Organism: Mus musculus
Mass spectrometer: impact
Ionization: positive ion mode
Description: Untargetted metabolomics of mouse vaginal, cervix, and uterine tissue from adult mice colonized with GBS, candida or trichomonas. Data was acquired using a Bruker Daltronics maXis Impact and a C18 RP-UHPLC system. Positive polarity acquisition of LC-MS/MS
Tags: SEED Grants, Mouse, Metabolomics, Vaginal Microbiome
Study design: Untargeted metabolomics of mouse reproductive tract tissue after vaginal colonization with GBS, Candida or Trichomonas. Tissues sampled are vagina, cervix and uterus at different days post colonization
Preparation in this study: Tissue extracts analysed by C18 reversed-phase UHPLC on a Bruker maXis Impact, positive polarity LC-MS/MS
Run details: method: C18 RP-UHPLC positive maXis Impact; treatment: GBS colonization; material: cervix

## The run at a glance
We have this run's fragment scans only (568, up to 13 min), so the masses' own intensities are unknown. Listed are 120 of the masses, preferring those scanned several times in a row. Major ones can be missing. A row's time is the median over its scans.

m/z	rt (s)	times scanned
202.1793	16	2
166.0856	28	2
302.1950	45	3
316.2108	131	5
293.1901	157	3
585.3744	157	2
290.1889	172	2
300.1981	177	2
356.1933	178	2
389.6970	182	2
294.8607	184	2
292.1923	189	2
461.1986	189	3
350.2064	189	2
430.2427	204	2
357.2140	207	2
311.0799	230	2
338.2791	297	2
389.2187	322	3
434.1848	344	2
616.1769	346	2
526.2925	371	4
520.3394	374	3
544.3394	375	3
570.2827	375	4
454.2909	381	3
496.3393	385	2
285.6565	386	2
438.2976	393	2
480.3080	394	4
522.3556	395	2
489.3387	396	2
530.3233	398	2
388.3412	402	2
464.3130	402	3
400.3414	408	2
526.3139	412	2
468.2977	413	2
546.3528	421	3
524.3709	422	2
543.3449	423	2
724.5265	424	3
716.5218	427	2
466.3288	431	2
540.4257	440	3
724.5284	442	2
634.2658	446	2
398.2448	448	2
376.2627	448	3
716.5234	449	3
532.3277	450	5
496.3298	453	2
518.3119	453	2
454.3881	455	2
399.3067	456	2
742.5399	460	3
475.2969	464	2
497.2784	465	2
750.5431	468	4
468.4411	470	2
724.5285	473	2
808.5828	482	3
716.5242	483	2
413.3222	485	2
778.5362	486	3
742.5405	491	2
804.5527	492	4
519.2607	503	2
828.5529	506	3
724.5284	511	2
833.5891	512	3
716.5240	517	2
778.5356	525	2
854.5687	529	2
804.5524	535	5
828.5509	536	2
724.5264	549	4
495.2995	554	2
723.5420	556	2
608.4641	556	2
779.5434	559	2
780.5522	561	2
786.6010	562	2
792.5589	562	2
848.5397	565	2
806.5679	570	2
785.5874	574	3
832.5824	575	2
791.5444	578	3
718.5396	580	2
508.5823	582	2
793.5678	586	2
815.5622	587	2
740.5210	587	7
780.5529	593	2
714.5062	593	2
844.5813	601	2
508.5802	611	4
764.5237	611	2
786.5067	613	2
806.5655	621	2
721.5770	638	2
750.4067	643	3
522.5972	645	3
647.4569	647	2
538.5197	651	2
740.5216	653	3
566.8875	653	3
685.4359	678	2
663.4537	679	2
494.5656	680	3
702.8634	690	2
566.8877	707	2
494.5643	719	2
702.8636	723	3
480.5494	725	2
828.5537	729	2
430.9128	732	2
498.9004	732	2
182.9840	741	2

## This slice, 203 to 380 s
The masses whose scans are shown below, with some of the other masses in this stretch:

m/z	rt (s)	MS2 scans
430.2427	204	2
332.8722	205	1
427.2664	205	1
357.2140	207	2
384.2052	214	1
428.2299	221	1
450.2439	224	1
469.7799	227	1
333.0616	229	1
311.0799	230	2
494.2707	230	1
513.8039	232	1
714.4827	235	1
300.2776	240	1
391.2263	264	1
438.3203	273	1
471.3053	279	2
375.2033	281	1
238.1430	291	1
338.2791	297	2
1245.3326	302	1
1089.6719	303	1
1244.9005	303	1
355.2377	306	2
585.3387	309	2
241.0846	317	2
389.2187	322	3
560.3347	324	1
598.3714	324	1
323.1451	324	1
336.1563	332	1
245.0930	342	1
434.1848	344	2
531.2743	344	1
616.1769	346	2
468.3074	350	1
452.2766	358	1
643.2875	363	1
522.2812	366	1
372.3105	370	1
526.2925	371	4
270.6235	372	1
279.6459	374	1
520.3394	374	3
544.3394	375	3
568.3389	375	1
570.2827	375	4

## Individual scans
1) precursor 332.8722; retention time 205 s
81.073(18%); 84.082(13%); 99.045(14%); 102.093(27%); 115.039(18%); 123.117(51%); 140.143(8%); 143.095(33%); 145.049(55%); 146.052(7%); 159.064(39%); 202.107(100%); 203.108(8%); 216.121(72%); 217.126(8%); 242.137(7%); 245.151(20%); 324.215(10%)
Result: Small ions: 123.117 C9H15+, 115.039 C5H7O3+, 99.045 C5H7O2+, 84.082 C5H10N+. Formula: undetermined. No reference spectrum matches.

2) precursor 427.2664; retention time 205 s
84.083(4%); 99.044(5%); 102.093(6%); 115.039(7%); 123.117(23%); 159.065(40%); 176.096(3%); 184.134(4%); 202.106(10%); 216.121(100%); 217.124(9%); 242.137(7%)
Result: Small ions: 123.117 C9H15+, 115.039 C5H7O3+. Formula: undetermined. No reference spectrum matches.

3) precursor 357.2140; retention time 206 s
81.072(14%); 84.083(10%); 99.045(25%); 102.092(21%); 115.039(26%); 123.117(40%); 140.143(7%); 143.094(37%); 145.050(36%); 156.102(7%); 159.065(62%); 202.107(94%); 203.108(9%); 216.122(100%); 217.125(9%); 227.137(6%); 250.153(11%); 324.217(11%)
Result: Likely magnesium adduct ion: MgC17H34N2O2Cl+. Estimated probability 0.51.

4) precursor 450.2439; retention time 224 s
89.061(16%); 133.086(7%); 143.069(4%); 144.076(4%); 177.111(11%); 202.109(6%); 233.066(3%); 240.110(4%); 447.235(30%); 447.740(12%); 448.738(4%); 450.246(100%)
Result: Small ions: 144.076 C5H10N3O2+, 89.061 C4H9O2+. Possible markers: 89.061 (polyethylene glycol unit). Formula: undetermined. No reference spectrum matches.

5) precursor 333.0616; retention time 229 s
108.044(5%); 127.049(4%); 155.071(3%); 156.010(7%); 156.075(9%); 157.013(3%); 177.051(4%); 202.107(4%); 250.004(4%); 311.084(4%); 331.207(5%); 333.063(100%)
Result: Likely formula C12H14N4O4S ([M+Na]+, ion C12H14N4NaO4S+). Estimated probability 0.93. Class: Benzene and substituted derivatives.
Peak formulas, by exact mass: 333.063 C12H14N4NaO4S+ precursor; 156.010 C4H7NNaO2S+; 155.071 C8H11O3+; 127.049 C5H7N2O2+; 108.044 C6H6NO+

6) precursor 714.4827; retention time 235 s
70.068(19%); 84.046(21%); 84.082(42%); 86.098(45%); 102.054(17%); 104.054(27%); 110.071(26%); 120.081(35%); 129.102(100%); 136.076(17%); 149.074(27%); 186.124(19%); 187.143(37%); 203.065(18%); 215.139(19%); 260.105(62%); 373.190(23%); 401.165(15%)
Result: Small ions: 120.081 C8H10N+, 102.054 C4H8NO2+, 84.046 C4H6NO+. Possible markers: 120.081 (phenylalanine immonium), 84.046 (glutamate or glutamine fragment). Formula: undetermined. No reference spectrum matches.

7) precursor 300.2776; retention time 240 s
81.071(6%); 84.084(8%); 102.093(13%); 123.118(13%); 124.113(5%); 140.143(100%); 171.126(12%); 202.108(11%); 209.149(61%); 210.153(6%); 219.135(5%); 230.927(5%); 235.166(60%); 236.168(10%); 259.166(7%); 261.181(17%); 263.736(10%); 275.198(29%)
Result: Small ions: 81.071 C6H9+. Formula: undetermined. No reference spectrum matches.

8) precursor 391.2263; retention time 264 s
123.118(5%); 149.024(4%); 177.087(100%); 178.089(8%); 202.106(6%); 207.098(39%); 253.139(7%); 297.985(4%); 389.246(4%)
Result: Likely Hexa(methoxymethyl)melamine, COCN(COC)c1nc(N(COC)COC)nc(N(COC)COC)n1 (C15H30N6O6, [M+H]+). Estimated probability 0.90. Class: Organonitrogen compounds.
Peak formulas, by exact mass: 253.139 C9H21N2O6+; 149.024 C8H5O3+
Ranked candidates for C15H30N6O6 [M+H]+: Hexa(methoxymethyl)melamine, COCN(COC)c1nc(N(COC)COC)nc(N(COC)COC)n1 90%; other 10%

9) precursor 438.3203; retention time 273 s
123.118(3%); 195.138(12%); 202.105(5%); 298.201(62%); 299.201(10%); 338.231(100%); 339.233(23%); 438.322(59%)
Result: Formula candidates: C25H44NO5+, score 0.81. Under C25H44NO5+: fragments: 338.231 C19H32NO4+, 298.201 C16H28NO4+, 195.138 C12H19O2+. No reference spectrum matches.

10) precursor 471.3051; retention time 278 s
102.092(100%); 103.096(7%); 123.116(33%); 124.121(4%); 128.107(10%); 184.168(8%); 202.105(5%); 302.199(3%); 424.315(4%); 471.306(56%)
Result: Likely formula C24H42N2O7 ([M+H]+, ion C24H43N2O7+). Estimated probability 0.79.
Peak formulas, by exact mass: 471.306 C24H43N2O7+ precursor; 128.107 C7H14NO+; 123.116 C9H15+; 102.092 C5H12NO+

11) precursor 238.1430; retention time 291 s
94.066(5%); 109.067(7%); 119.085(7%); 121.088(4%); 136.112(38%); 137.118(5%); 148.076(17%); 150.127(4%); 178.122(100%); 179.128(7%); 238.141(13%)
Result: Likely formula C13H19NO3 ([M+H]+, ion C13H20NO3+). Estimated probability 0.85.
Peak formulas, by exact mass: 238.141 C13H20NO3+ precursor; 178.122 C11H16NO+ loss of C2H4O2; 150.127 C10H16N+ loss of C3H4O3; 148.076 C9H10NO+ loss of C4H10O2; 136.112 C9H14N+; 119.085 C9H11+; 94.066 C6H8N+

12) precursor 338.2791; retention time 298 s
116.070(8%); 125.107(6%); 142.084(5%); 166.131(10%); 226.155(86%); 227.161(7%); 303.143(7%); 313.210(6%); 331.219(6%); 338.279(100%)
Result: Tentative composition C19H36N3O2+. Estimated probability 0.58.
Peak formulas, by exact mass: 338.279 C19H36N3O2+ precursor; 226.155 C11H20N3O2+; 125.107 C7H13N2+; 116.070 C5H10NO2+

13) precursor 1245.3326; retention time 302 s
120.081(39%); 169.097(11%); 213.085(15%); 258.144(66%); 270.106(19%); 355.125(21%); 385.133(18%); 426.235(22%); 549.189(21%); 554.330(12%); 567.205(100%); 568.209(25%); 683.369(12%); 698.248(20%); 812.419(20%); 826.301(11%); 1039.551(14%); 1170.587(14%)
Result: Small ions: 120.081 C8H10N+. Possible markers: 120.081 (phenylalanine immonium). Formula: undetermined. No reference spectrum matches.

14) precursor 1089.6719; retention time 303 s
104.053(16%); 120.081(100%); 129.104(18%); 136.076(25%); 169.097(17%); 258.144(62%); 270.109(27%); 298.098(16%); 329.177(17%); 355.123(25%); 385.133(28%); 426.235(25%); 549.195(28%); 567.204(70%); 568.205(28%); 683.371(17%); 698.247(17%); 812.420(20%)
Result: Small ions: 136.076 C8H10NO+, 120.081 C8H10N+. Possible markers: 136.076 (tyrosine immonium), 120.081 (phenylalanine immonium). Formula: undetermined. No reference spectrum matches.

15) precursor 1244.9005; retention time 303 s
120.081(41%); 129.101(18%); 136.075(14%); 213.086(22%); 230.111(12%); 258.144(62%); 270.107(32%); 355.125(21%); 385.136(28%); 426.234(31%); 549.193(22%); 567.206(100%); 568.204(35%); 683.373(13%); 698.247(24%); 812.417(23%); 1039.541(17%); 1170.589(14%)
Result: Small ions: 120.081 C8H10N+. Possible markers: 120.081 (phenylalanine immonium). Formula: undetermined. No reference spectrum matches.

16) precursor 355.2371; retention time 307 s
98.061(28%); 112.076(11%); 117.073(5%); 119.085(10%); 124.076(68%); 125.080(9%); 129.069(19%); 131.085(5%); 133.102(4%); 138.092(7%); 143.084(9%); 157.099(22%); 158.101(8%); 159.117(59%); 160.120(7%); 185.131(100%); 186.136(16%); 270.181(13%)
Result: Tentative composition C22H31N2O2+. Estimated probability 0.77.
Peak formulas, by exact mass: 185.131 C14H17+; 159.117 C12H15+; 138.092 C8H12NO+; 133.102 C10H13+; 131.085 C10H11+; 129.069 C10H9+; 124.076 C7H10NO+; 119.085 C9H11+; 112.076 C6H10NO+; 98.061 C5H8NO+

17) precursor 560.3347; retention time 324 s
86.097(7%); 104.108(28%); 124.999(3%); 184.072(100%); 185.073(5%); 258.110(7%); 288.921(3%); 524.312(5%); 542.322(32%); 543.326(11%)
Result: Likely the lipid LPC 20:4;O (C28H50NO8P, [M+H]+). Estimated probability 0.80.
Peak formulas, by exact mass: 542.322 C28H49NO7P+ loss of H2O; 524.312 C28H47NO6P+ loss of 2 H2O; 258.110 C8H21NO6P+; 86.097 C5H12N+

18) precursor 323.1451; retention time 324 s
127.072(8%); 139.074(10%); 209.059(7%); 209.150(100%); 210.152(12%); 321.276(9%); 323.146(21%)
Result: Tentative composition C15H24NaO6+. This scan alone may not settle the call. Estimated probability 0.66.
Peak formulas, by exact mass: 323.146 C15H24NaO6+ precursor; 209.150 C11H22NaO2+; 127.072 C5H12NaO2+

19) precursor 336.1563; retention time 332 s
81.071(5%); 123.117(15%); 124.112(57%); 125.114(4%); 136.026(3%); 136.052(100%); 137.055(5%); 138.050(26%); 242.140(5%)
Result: Small ions: 124.112 C8H14N+, 123.117 C9H15+. Formula candidates: C16H22N3O5+, score 0.15. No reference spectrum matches.

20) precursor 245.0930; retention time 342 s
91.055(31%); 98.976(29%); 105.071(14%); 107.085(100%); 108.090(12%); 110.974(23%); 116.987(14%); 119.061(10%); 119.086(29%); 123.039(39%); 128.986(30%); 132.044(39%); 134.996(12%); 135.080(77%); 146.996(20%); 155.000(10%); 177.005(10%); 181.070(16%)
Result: Small ions: 119.086 C9H11+, 107.085 C8H11+, 91.055 C7H7+. Possible markers: 91.055 (benzyl or tropylium). Formula: undetermined. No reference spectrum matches.

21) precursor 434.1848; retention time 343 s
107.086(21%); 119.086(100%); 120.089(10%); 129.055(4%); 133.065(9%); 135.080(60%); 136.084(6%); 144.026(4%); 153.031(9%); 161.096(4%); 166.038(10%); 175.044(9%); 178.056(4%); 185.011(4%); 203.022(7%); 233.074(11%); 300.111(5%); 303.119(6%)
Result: Small ions: 119.086 C9H11+, 107.086 C8H11+. Formula: undetermined. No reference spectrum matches.

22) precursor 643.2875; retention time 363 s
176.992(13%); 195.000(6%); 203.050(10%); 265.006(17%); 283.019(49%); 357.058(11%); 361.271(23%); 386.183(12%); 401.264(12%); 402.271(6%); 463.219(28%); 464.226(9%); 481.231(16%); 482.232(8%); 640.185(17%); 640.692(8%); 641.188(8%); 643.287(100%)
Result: Tentatively the lipid LPI 20:4 (C29H49O12P, [M+Na]+). Estimated probability 0.55.
Peak formulas, by exact mass: 643.287 C29H49NaO12P+ precursor; 481.231 C23H39NaO7P+; 283.019 C6H13NaO9P+; 176.992 C3H7NaO5P+

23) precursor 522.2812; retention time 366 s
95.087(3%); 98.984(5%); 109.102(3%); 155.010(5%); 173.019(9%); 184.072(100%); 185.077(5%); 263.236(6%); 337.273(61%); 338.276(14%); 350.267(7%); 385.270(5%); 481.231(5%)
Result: Tentatively the lipid LPS 18:2 (C24H44NO9P, [M+H]+). Estimated probability 0.65.
Peak formulas, by exact mass: 385.270 C18H42O6P+; 350.267 C21H36NO3+; 337.273 C21H37O3+; 263.236 C18H31O+; 155.010 C3H8O5P+; 98.984 H4O4P+

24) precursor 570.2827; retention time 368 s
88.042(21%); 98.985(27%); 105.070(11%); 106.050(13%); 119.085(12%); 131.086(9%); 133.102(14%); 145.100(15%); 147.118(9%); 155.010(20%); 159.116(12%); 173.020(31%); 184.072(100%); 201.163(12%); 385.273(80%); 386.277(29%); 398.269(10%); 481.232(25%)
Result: Likely the lipid LPS 22:6 (C28H44NO9P, [M+H]+). Estimated probability 0.82.
Peak formulas, by exact mass: 481.232 C25H38O7P+ loss of C3H7NO2; 201.163 C15H21+; 173.020 C3H10O6P+; 159.116 C12H15+; 155.010 C3H8O5P+; 147.118 C11H15+; 145.100 C11H13+; 133.102 C10H13+; 131.086 C10H11+; 119.085 C9H11+; 106.050 C3H8NO3+; 105.070 C8H9+; 98.985 H4O4P+

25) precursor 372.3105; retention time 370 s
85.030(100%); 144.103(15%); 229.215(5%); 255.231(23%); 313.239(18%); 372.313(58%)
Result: Composition C21H42NO4+; not identified further.

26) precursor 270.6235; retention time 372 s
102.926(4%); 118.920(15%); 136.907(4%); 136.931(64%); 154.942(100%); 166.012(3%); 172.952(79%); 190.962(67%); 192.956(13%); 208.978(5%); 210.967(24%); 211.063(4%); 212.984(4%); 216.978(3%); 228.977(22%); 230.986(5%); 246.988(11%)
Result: Reads as inorganic or metal-containing ion. Estimated probability 0.80.

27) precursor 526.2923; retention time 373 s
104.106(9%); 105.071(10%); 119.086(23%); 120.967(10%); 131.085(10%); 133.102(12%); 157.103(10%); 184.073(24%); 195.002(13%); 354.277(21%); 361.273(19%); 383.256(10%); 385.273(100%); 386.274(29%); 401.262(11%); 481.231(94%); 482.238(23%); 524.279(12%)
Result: Tentative composition C27H45NO7P+. Estimated probability 0.84. Class: Glycerophospholipids.
Peak formulas, by exact mass: 481.231 C25H38O7P+ loss of C2H7N; 385.273 C25H37O3+; 361.273 C23H37O3+; 133.102 C10H13+; 131.085 C10H11+; 120.967 C2H2O4P+; 119.086 C9H11+; 105.071 C8H9+; 104.106 C5H14NO+

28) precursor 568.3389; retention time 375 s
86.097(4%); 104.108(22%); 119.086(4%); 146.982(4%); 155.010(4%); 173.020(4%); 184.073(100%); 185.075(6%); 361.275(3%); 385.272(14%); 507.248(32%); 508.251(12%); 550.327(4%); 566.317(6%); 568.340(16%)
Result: Likely the lipid LPC 22:6 (C30H50NO7P, [M+H]+). Estimated probability 0.82.
Peak formulas, by exact mass: 568.340 C30H51NO7P+ precursor; 104.108 C5H14NO+; 86.097 C5H12N+

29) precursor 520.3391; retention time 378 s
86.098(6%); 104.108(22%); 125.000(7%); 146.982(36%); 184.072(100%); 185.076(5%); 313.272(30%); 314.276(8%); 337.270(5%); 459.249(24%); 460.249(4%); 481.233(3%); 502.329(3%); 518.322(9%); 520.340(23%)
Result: Tentatively the lipid LPC 18:2 (C26H50NO7P, [M+H]+). Estimated probability 0.54.
Peak formulas, by exact mass: 520.340 C26H51NO7P+ precursor; 313.272 C19H37O3+; 125.000 C2H6O4P+; 104.108 C5H14NO+

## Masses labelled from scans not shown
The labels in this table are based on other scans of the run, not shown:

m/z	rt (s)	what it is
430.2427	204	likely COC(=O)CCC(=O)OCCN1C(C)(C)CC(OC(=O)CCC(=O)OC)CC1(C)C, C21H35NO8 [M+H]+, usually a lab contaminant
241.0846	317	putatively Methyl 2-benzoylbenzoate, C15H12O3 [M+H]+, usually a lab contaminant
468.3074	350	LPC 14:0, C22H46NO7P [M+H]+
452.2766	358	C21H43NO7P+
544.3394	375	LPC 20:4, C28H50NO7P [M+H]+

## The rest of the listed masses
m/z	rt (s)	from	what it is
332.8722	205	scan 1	unknown
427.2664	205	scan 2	unknown
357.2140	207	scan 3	probably a magnesium adduct ion
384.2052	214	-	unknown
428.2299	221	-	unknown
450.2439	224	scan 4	unknown
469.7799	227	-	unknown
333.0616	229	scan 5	probably C12H14N4O4S [M+Na]+
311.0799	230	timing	probably [M+H]+ of the molecule that gives 333.0616 (C12H14N4O4S)
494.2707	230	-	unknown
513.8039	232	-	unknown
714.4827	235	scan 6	unknown
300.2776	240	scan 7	unknown
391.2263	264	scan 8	likely Hexa(methoxymethyl)melamine, C15H30N6O6 [M+H]+, usually a lab contaminant
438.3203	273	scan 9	unknown
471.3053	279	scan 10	probably C24H42N2O7 [M+H]+
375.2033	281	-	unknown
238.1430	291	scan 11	probably C13H19NO3 [M+H]+
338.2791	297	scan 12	tentatively C19H36N3O2+
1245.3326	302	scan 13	unknown
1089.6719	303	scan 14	unknown
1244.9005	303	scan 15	unknown
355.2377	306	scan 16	tentatively C22H31N2O2+
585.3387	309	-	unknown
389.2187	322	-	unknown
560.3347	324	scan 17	likely LPC 20:4;O, C28H50NO8P [M+H]+
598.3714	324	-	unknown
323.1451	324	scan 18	tentatively C15H24NaO6+
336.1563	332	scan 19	unknown
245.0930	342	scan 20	unknown
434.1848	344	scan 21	unknown
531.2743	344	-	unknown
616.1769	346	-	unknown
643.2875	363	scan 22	tentatively LPI 20:4, C29H49O12P [M+Na]+
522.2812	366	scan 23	tentatively LPS 18:2, C24H44NO9P [M+H]+
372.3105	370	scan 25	probably C21H42NO4+
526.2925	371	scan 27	tentatively C27H45NO7P+
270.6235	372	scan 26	probably an inorganic or metal-containing ion
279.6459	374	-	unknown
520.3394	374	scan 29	tentatively LPC 18:2, C26H50NO7P [M+H]+
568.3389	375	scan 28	likely LPC 22:6, C30H50NO7P [M+H]+
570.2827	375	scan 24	likely LPS 22:6, C28H44NO9P [M+H]+

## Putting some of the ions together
- At 229 s, 2 masses probably come from one molecule, C12H14N4O4S: 333.0616 [M+Na]+ and 311.0799 [M+H]+.